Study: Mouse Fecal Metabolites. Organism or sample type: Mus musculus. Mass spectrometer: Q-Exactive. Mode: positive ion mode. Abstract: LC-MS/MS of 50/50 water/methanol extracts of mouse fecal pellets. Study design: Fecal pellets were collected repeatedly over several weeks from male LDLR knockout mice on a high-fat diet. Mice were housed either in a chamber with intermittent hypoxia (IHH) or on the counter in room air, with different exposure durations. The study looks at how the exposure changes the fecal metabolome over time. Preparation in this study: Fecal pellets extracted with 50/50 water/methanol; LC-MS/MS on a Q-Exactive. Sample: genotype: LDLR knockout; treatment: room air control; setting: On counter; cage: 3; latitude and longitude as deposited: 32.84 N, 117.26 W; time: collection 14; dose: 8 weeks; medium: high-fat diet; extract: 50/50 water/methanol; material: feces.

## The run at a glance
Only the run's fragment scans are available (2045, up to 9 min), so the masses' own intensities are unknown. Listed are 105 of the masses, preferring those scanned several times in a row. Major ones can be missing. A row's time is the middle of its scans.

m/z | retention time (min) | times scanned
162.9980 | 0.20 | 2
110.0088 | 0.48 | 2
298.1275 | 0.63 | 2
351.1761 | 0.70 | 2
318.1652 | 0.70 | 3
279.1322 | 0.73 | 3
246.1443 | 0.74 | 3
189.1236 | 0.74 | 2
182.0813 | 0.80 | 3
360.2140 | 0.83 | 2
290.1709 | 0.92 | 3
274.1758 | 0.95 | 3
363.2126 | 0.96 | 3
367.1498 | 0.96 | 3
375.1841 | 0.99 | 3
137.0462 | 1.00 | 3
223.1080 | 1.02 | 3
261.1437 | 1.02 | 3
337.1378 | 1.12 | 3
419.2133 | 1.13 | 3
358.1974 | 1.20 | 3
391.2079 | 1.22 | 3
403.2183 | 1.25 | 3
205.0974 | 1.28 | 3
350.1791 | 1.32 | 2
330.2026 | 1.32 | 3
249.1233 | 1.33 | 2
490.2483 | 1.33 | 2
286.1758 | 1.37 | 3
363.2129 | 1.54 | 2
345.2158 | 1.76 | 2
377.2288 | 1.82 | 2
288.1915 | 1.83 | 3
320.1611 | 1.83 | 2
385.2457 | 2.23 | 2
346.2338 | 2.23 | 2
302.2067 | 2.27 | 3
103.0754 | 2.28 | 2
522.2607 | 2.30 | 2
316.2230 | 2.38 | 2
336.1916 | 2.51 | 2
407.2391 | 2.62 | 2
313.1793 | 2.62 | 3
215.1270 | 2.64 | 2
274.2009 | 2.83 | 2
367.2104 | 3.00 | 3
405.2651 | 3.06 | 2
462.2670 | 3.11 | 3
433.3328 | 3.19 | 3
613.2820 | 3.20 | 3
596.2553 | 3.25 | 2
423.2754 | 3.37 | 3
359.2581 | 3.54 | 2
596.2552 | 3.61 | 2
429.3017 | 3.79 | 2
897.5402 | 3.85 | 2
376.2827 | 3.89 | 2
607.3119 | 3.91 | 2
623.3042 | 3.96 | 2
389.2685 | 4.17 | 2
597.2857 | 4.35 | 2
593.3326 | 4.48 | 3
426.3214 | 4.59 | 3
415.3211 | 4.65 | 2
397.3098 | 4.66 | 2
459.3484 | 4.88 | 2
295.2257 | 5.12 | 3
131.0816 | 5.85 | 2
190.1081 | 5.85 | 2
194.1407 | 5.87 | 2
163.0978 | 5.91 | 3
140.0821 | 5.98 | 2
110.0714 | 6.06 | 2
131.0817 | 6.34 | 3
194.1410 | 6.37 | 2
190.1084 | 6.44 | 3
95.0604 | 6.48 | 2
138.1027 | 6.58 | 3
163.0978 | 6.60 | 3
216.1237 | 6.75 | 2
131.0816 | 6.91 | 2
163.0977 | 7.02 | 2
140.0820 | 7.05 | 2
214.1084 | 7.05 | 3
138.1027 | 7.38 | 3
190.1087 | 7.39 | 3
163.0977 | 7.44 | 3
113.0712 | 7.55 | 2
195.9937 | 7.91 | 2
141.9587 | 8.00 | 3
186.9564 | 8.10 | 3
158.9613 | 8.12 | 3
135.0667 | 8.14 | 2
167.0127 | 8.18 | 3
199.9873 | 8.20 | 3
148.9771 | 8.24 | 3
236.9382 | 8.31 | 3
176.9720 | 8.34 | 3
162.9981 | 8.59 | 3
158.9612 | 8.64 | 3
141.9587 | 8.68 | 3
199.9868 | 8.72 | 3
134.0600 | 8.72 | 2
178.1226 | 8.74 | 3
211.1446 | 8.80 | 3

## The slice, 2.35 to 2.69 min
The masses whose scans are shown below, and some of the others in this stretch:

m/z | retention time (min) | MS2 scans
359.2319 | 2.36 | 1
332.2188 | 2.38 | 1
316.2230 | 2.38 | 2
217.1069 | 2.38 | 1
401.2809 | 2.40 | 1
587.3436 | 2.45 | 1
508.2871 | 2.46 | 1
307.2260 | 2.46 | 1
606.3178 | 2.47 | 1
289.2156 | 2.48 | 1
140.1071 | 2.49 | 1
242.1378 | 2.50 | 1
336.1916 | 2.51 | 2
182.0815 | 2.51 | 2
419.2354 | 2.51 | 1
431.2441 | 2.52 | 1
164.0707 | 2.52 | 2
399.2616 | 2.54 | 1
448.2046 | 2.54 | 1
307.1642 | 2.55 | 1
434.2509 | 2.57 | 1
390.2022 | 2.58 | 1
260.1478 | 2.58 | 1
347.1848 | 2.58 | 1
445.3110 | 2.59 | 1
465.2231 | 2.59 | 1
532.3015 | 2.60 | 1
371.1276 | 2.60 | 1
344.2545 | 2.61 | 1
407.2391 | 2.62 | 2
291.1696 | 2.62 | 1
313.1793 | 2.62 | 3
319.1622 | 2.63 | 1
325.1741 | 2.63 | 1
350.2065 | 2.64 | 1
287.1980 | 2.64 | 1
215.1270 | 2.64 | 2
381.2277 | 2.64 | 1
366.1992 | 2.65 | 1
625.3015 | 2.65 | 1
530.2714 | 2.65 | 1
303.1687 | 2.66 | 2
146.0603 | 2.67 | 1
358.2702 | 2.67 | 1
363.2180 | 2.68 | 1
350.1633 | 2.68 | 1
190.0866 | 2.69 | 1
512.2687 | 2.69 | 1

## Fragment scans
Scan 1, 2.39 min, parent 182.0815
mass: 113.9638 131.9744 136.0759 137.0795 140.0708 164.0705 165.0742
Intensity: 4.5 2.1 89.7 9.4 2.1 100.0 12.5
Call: Composition C9H12NO3+; not identified further. Estimated probability 0.99.
Annotated peaks: 164.0705 C9H10NO2+ (loss of H2O) | 136.0759 C8H10NO+ (loss of CH2O2)

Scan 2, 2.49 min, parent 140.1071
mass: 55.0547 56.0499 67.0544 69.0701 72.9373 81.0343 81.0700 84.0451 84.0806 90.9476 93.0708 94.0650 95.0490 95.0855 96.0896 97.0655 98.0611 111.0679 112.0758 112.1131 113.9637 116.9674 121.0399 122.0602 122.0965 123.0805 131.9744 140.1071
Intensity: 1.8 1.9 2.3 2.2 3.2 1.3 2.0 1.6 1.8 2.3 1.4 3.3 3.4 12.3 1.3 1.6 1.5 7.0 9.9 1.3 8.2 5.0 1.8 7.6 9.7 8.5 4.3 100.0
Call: Composition C8H14NO+; not identified further. Estimated probability 0.91.
Annotated peaks: 140.1071 C8H14NO+ precursor | 123.0805 C8H11O+ (loss of NH3) | 122.0965 C8H12N+ (loss of H2O) | 112.1131 C7H14N+ (loss of CO) | 112.0758 C6H10NO+ (loss of C2H4) | 98.0611 C5H8NO+ (loss of C3H6) | 97.0655 C6H9O+ (loss of C2H5N) | 95.0855 C7H11+ (loss of CH3NO) | 95.0490 C6H7O+ (loss of C2H7N) | 94.0650 C6H8N+ (loss of C2H6O) | 93.0708 C7H9+ (loss of CH5NO) | 84.0806 C5H10N+ (loss of C3H4O) | 84.0451 C4H6NO+ (loss of C4H8) | 81.0700 C6H9+ (loss of C2H5NO) | 81.0343 C5H5O+ (loss of C3H9N) | 69.0701 C5H9+ (loss of C3H5NO) | 67.0544 C5H7+ (loss of C3H7NO) | 56.0499 C3H6N+ (loss of C5H8O) | 55.0547 C4H7+ (loss of C4H7NO)

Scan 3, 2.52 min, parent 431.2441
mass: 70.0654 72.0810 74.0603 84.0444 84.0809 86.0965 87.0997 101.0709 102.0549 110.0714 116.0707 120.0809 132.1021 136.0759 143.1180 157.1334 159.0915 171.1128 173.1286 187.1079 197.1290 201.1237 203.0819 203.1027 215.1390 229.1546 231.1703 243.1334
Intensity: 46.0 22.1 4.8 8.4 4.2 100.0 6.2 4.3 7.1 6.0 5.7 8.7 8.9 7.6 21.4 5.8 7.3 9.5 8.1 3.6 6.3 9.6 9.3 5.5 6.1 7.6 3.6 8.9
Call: By mass alone: 159.0915 C10H11N2+, 120.0809 C8H10N+, 116.0707 C5H10NO2+, 102.0549 C4H8NO2+, 86.0965 C5H12N+, 84.0444 C4H6NO+, 72.0810 C4H10N+, 70.0654 C4H8N+. Often a marker: 86.0965 (leucine or isoleucine immonium), 70.0654 (proline immonium); isomers are possible. No confident formula. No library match.

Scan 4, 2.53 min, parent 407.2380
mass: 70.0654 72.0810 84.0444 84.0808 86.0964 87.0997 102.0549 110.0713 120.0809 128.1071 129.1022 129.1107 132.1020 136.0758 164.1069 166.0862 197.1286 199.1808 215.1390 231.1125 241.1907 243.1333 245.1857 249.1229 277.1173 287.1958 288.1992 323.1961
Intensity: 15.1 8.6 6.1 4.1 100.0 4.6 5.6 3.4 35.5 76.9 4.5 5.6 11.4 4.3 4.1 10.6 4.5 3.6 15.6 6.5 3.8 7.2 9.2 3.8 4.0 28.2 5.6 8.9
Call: By mass alone: 120.0809 C8H10N+, 102.0549 C4H8NO2+, 86.0964 C5H12N+, 84.0444 C4H6NO+, 72.0810 C4H10N+, 70.0654 C4H8N+. Often a marker: 120.0809 (phenylalanine immonium), 86.0964 (leucine or isoleucine immonium), 70.0654 (proline immonium); isomers are possible. Tentative formulas, best first: C18H35N2O8+ 0.22. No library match.

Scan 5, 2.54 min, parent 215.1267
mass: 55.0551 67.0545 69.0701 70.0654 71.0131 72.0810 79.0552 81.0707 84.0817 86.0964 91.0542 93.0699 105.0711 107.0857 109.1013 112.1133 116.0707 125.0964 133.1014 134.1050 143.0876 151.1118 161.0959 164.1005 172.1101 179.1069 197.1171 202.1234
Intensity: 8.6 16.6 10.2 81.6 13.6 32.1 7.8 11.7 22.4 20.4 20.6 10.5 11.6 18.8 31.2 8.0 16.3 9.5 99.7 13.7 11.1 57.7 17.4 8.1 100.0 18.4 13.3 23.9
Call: Mass differences fit H2O to 197.1171, 2 H2O to 179.1069, 3 H2O to 161.0959, CH2O2 + H2O to 151.1118. By mass alone: 112.1133 C7H14N+, 109.1013 C8H13+, 107.0857 C8H11+, 93.0699 C7H9+, 86.0964 C5H12N+, 84.0817 C5H10N+, 81.0707 C6H9+, 72.0810 C4H10N+, 71.0131 C3H3O2+, 70.0654 C4H8N+, 69.0701 C5H9+, 67.0545 C5H7+, 55.0551 C4H7+. Often a marker: 86.0964 (leucine or isoleucine immonium), 84.0817 (lysine or pipecolate immonium), 70.0654 (proline immonium); isomers are possible. No confident formula. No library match.

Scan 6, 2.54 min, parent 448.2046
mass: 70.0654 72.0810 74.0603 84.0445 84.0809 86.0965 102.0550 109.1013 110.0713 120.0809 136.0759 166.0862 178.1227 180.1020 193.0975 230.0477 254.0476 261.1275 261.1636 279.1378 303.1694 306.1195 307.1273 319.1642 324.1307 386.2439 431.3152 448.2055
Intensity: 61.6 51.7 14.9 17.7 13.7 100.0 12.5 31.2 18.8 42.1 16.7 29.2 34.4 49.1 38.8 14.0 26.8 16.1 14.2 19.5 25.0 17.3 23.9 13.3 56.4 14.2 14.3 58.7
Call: Best ion formula, uncertain: C20H31N3NaO7+. Another ion of the same compound would help confirm this. Estimated probability 0.60.
Annotated peaks: 448.2055 C20H31N3NaO7+ precursor | 319.1642 C15H24N2NaO4+ | 261.1275 C19H17O+ | 180.1020 C10H14NO2+ | 178.1227 C11H16NO+ | 166.0862 C9H12NO2+ | 136.0759 C8H10NO+ | 120.0809 C8H10N+ | 110.0713 C5H8N3+ | 109.1013 C8H13+ | 102.0550 C4H8NO2+ | 86.0965 C5H12N+ | 84.0809 C5H10N+ | 84.0445 C4H6NO+ | 74.0603 C3H8NO+ | 72.0810 C4H10N+ | 70.0654 C4H8N+

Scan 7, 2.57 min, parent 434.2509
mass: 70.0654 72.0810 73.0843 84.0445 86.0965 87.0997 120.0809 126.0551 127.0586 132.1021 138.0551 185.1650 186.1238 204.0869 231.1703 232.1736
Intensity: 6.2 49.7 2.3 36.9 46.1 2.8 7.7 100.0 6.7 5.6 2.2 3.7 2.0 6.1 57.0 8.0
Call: C19H36N3O8+; most likely C19H35N3O8 as [M+H]+. No structure assigned. Estimated probability 0.88.
Annotated peaks: 231.1703 C11H23N2O3+ | 204.0869 C8H14NO5+ | 132.1021 C6H14NO2+ | 126.0551 C6H8NO2+ | 120.0809 C8H10N+ | 86.0965 C5H12N+ | 84.0445 C4H6NO+ | 72.0810 C4H10N+ | 70.0654 C4H8N+

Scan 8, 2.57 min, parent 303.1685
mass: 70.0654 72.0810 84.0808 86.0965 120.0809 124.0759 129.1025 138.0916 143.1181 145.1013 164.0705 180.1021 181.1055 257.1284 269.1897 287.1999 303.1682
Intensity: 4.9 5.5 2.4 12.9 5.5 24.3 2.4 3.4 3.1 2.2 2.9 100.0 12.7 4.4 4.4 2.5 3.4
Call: Best ion formula, uncertain: C17H23N2O3+. Estimated probability 0.53.
Annotated peaks: 303.1682 C17H23N2O3+ precursor | 257.1284 C15H17N2O2+ (loss of C2H6O) | 180.1021 C10H14NO2+ | 124.0759 C7H10NO+ | 120.0809 C8H10N+ | 86.0965 C5H12N+ | 72.0810 C4H10N+ | 70.0654 C4H8N+

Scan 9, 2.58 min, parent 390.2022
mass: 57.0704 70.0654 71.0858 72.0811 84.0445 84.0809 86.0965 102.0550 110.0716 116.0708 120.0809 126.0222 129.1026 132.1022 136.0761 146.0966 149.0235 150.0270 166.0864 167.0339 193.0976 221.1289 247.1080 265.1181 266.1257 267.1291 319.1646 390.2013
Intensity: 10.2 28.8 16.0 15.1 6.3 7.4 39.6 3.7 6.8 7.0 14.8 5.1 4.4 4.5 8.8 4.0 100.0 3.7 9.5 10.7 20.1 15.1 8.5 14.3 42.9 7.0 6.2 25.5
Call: Best ion formula, uncertain: C20H28N3O5+. Another ion of the same compound would help confirm this. Estimated probability 0.71.
Annotated peaks: 390.2013 C20H28N3O5+ precursor | 319.1646 C17H23N2O4+ (loss of C3H5NO) | 266.1257 C13H18N2O4+• | 265.1181 C13H17N2O4+ | 247.1080 C13H15N2O3+ | 221.1289 C12H17N2O2+ | 193.0976 C10H13N2O2+ | 167.0339 C8H7O4+ | 166.0864 C9H12NO2+ | 149.0235 C8H5O3+ | 146.0966 C10H12N+ | 136.0761 C8H10NO+ | 132.1022 C6H14NO2+ | 129.1026 C6H13N2O+ | 120.0809 C8H10N+ | 116.0708 C5H10NO2+ | 110.0716 C5H8N3+ | 86.0965 C5H12N+ | 84.0809 C5H10N+ | 84.0445 C4H6NO+ | 72.0811 C4H10N+ | 71.0858 C5H11+ | 70.0654 C4H8N+ | 57.0704 C4H9+

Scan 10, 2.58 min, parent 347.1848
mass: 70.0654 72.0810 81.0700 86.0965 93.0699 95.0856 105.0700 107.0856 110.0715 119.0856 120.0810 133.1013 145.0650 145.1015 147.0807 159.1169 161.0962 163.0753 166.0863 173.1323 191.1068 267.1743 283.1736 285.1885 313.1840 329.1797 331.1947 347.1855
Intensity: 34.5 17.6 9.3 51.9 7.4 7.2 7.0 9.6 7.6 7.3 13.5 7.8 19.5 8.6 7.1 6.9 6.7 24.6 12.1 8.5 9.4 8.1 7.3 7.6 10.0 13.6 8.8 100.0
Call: By mass alone: 173.1323 C13H17+, 159.1169 C12H15+, 145.1015 C11H13+, 133.1013 C10H13+, 120.0810 C8H10N+, 119.0856 C9H11+, 107.0856 C8H11+, 105.0700 C8H9+, 95.0856 C7H11+, 93.0699 C7H9+, 86.0965 C5H12N+, 81.0700 C6H9+, 72.0810 C4H10N+, 70.0654 C4H8N+. Often a marker: 120.0810 (phenylalanine immonium), 86.0965 (leucine or isoleucine immonium), 70.0654 (proline immonium); isomers are possible. No confident formula. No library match.

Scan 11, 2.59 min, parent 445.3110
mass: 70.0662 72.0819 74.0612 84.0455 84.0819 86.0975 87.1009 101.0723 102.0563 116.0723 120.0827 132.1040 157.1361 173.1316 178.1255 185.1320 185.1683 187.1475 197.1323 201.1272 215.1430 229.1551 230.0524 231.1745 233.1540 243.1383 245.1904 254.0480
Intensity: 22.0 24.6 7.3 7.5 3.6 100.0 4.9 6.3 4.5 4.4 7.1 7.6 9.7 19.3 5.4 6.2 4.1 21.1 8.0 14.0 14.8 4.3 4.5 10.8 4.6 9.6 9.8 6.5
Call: By mass alone: 86.0975 C5H12N+, 84.0455 C4H6NO+, 74.0612 C3H8NO+, 72.0819 C4H10N+, 70.0662 C4H8N+. Often a marker: 86.0975 (leucine or isoleucine immonium), 70.0662 (proline immonium); isomers are possible. No confident formula. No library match.

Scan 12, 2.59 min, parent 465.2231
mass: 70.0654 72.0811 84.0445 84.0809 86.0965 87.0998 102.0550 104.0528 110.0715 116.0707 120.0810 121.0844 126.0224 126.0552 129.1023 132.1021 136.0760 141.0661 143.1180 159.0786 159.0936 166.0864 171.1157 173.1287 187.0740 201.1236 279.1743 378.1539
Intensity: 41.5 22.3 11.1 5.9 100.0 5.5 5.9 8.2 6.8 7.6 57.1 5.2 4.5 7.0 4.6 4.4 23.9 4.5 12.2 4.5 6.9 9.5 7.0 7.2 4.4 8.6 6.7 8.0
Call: By mass alone: 120.0810 C8H10N+, 116.0707 C5H10NO2+, 102.0550 C4H8NO2+, 86.0965 C5H12N+, 84.0809 C5H10N+, 84.0445 C4H6NO+, 72.0811 C4H10N+, 70.0654 C4H8N+. Often a marker: 120.0810 (phenylalanine immonium), 86.0965 (leucine or isoleucine immonium), 70.0654 (proline immonium); isomers are possible. Tentative formulas, best first: C23H33N2O8+ 0.18. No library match.

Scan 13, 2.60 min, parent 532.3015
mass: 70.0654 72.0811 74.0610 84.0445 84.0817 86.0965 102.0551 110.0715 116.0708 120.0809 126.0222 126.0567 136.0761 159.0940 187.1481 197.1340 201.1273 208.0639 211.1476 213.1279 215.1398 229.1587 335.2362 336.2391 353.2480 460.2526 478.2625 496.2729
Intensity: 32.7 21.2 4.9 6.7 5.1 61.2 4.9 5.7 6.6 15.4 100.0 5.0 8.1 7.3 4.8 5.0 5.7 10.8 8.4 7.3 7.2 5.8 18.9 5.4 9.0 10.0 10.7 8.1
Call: By mass alone: 120.0809 C8H10N+, 116.0708 C5H10NO2+, 86.0965 C5H12N+, 84.0817 C5H10N+, 84.0445 C4H6NO+, 72.0811 C4H10N+, 70.0654 C4H8N+. Often a marker: 120.0809 (phenylalanine immonium), 86.0965 (leucine or isoleucine immonium), 70.0654 (proline immonium); isomers are possible. No confident formula. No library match.

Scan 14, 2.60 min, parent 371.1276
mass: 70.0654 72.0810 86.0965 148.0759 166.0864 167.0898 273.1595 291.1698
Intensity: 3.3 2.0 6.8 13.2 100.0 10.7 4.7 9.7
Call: By mass alone: 86.0965 C5H12N+. Tentative formulas, best first: C16H23N2O6S+ 0.24. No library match.

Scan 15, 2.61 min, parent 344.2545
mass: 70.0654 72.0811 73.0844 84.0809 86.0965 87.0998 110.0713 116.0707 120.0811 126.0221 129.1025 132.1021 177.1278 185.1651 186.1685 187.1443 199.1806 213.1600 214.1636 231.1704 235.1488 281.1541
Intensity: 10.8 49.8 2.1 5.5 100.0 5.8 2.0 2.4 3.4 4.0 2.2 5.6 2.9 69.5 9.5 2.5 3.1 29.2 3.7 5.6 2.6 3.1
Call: C17H34N3O4+; most likely C17H33N3O4 as [M+H]+. No structure assigned. Estimated probability 0.98.
Annotated peaks: 231.1704 C11H23N2O3+ | 213.1600 C11H21N2O2+ | 185.1651 C10H21N2O+ | 132.1021 C6H14NO2+ | 86.0965 C5H12N+ | 84.0809 C5H10N+ | 72.0811 C4H10N+ | 70.0654 C4H8N+
Chance of each structure for C17H33N3O4 [M+H]+: Val-Ile-Ile, CCC(C)C(NC(=O)C(NC(=O)C(N)C(C)C)C(C)CC)C(=O)O (6%) | Val-Ile-Leu, CCC(C)C(NC(=O)C(N)C(C)C)C(=O)NC(CC(C)C)C(=O)O (4%) | Val-Leu-Ile, CCC(C)C(NC(=O)C(CC(C)C)NC(=O)C(N)C(C)C)C(=O)O (3%) | none of these (87%)

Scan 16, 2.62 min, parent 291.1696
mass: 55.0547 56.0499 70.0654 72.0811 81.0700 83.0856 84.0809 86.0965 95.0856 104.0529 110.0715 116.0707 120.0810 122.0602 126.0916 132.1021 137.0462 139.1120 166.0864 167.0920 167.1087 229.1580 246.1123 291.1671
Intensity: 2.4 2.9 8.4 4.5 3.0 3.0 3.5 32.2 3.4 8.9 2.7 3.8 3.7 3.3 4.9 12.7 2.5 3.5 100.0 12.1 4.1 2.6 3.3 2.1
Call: By mass alone: 86.0965 C5H12N+, 70.0654 C4H8N+. Often a marker: 86.0965 (leucine or isoleucine immonium); isomers are possible. Tentative formulas, best first: C16H23N2O3+ 0.23. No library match.

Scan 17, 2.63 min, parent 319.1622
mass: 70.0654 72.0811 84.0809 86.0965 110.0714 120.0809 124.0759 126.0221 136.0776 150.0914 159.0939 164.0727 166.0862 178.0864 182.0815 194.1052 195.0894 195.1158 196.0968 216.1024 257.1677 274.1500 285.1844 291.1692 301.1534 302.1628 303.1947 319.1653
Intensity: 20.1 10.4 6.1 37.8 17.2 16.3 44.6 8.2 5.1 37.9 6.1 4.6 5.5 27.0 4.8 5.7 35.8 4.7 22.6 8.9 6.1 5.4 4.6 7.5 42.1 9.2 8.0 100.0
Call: Best ion formula, uncertain: C15H24N2NaO4+. Another ion of the same compound would help confirm this. Estimated probability 0.84.
Annotated peaks: 319.1653 C15H24N2NaO4+ precursor | 301.1534 C15H22N2NaO3+ (loss of H2O) | 291.1692 C14H24N2NaO3+ (loss of CO) | 216.1024 C13H14NO2+ | 196.0968 C10H14NO3+ | 195.0894 C10H13NO3+• | 194.1052 C10H14N2O2+• | 182.0815 C9H12NO3+ | 178.0864 C10H12NO2+ | 166.0862 C9H12NO2+ | 150.0914 C9H12NO+ | 124.0759 C7H10NO+ | 120.0809 C8H10N+ | 86.0965 C5H12N+ | 84.0809 C5H10N+ | 72.0811 C4H10N+ | 70.0654 C4H8N+

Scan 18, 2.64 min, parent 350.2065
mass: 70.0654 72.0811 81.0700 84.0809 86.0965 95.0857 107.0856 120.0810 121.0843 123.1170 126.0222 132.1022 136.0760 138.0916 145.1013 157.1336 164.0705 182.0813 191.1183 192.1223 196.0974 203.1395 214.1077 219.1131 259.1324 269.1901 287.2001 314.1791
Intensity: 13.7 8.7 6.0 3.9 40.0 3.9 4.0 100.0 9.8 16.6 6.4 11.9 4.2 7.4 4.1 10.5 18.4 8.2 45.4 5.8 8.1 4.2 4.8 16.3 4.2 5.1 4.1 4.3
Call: C18H28N3O4+; most likely C18H27N3O4 as [M+H]+. No structure assigned. Estimated probability 0.91.
Annotated peaks: 259.1324 C16H19O3+ (loss of C2H9N3O) | 219.1131 C12H15N2O2+ | 214.1077 C10H16NO4+ | 203.1395 C9H19N2O3+ | 196.0974 C10H14NO3+ | 191.1183 C11H15N2O+ | 182.0813 C9H12NO3+ | 164.0705 C9H10NO2+ | 157.1336 C8H17N2O+ | 145.1013 C11H13+ | 138.0916 C8H12NO+ | 136.0760 C8H10NO+ | 132.1022 C6H14NO2+ | 123.1170 C9H15+ | 120.0810 C8H10N+ | 86.0965 C5H12N+ | 81.0700 C6H9+ | 72.0811 C4H10N+ | 70.0654 C4H8N+
Chance of each structure for C18H27N3O4 [M+H]+: Ala-Phe-Leu, CC(C)CC(NC(=O)C(Cc1ccccc1)NC(=O)C(C)N)C(=O)O (16%) | Ala-Phe-Ile, CCC(C)C(NC(=O)C(Cc1ccccc1)NC(=O)C(C)N)C(=O)O (12%) | none of these (72%)

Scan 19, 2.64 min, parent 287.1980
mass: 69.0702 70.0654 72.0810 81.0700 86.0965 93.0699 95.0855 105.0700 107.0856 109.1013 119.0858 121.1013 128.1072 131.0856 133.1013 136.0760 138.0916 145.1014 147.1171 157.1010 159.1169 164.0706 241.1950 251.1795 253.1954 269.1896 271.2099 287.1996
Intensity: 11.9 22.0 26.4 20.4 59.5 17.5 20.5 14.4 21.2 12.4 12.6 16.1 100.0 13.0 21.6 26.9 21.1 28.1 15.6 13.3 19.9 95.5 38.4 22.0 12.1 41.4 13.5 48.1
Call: By mass alone: 147.1171 C11H15+, 133.1013 C10H13+, 121.1013 C9H13+, 119.0858 C9H11+, 109.1013 C8H13+, 107.0856 C8H11+, 105.0700 C8H9+, 95.0855 C7H11+, 93.0699 C7H9+, 86.0965 C5H12N+, 81.0700 C6H9+, 72.0810 C4H10N+, 70.0654 C4H8N+, 69.0702 C5H9+. Often a marker: 86.0965 (leucine or isoleucine immonium), 70.0654 (proline immonium); isomers are possible. Tentative formulas, best first: C14H27N2O4+ 0.12. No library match.

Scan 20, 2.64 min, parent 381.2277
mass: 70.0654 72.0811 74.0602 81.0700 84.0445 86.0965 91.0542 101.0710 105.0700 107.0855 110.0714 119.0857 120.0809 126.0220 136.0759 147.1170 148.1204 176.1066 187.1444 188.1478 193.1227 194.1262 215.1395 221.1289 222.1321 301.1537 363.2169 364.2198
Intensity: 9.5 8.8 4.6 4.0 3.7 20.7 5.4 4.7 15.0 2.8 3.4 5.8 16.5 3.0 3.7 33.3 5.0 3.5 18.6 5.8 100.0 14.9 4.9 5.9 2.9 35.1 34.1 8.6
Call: Mass differences fit H2O to 363.2169. By mass alone: 147.1170 C11H15+, 120.0809 C8H10N+, 119.0857 C9H11+, 105.0700 C8H9+, 91.0542 C7H7+, 86.0965 C5H12N+, 72.0811 C4H10N+, 70.0654 C4H8N+. Often a marker: 120.0809 (phenylalanine immonium), 86.0965 (leucine or isoleucine immonium); isomers are possible. No confident formula. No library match.

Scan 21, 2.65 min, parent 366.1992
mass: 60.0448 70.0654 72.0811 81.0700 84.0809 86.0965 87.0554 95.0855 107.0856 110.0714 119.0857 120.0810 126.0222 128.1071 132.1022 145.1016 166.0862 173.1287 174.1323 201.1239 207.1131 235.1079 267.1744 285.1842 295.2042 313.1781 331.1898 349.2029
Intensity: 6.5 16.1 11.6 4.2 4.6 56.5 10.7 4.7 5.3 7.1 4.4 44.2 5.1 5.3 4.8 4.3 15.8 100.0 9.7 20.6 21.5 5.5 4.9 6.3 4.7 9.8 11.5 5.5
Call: C18H28N3O5+; most likely C18H27N3O5 as [M+H]+. No structure assigned. Estimated probability 0.99. Class: Polypeptides.
Annotated peaks: 331.1898 C18H25N3O3+• | 235.1079 C12H15N2O3+ | 207.1131 C11H15N2O2+ | 201.1239 C9H17N2O3+ | 173.1287 C8H17N2O2+ | 166.0862 C9H12NO2+ | 145.1016 C11H13+ | 132.1022 C6H14NO2+ | 128.1071 C7H14NO+ | 120.0810 C8H10N+ | 119.0857 C9H11+ | 110.0714 C5H8N3+ | 107.0856 C8H11+ | 95.0855 C7H11+ | 87.0554 C3H7N2O+ | 86.0965 C5H12N+ | 84.0809 C5H10N+ | 81.0700 C6H9+ | 72.0811 C4H10N+ | 70.0654 C4H8N+ | 60.0448 C2H6NO+
Chance of each structure for C18H27N3O5 [M+H]+: Leu-Ser-Phe, CC(C)CC(N)C(=O)NC(CO)C(=O)NC(Cc1ccccc1)C(=O)O (4%) | Ser-Phe-Ile, CCC(C)C(NC(=O)C(Cc1ccccc1)NC(=O)C(N)CO)C(=O)O (3%) | Ser-Ile-Phe, CCC(C)C(NC(=O)C(N)CO)C(=O)NC(Cc1ccccc1)C(=O)O (3%) | none of these (90%)

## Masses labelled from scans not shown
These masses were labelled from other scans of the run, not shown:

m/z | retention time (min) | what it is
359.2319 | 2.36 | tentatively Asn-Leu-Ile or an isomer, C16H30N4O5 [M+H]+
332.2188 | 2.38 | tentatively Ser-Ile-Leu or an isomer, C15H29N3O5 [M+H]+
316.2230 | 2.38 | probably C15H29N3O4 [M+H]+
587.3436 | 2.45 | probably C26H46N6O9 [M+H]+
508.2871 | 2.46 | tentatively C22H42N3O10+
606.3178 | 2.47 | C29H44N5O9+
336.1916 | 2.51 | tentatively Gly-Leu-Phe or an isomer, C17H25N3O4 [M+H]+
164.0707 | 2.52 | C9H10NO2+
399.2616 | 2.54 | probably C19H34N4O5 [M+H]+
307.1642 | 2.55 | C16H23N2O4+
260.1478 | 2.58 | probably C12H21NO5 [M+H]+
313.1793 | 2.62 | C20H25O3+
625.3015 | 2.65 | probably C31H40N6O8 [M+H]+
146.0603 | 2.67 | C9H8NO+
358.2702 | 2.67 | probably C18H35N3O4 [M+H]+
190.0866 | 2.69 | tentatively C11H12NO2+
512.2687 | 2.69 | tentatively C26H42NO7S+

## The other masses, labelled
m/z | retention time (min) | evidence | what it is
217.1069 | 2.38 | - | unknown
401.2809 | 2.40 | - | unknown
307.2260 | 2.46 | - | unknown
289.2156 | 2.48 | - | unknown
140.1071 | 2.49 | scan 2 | C8H14NO+
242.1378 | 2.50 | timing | probably [M+H-H2O]+ of the molecule that gives 260.1478 (C12H21NO5)
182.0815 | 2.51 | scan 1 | C9H12NO3+
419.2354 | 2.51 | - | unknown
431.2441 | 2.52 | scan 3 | unknown
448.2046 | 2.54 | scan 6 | tentatively C20H31N3NaO7+
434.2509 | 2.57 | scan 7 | probably C19H35N3O8 [M+H]+
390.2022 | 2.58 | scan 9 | tentatively C20H28N3O5+
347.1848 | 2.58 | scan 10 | unknown
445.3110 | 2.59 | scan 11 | unknown
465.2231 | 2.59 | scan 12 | unknown
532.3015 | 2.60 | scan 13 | unknown
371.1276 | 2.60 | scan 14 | unknown
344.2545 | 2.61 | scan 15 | probably C17H33N3O4 [M+H]+
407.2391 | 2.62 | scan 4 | unknown
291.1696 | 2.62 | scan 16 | unknown
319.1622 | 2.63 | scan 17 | tentatively C15H24N2NaO4+
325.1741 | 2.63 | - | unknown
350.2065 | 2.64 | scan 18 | probably C18H27N3O4 [M+H]+
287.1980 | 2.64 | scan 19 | unknown
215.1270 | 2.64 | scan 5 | unknown
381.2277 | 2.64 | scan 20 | unknown
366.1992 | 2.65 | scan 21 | probably C18H27N3O5 [M+H]+
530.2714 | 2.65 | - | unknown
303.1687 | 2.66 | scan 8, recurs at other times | tentatively C17H23N2O3+ (perhaps background, or a peak's tail)
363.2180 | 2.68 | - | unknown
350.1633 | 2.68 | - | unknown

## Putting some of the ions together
- At 2.58 min, 2 masses probably come from one molecule, C12H21NO5: 260.1478 [M+H]+ and 242.1378 [M+H-H2O]+.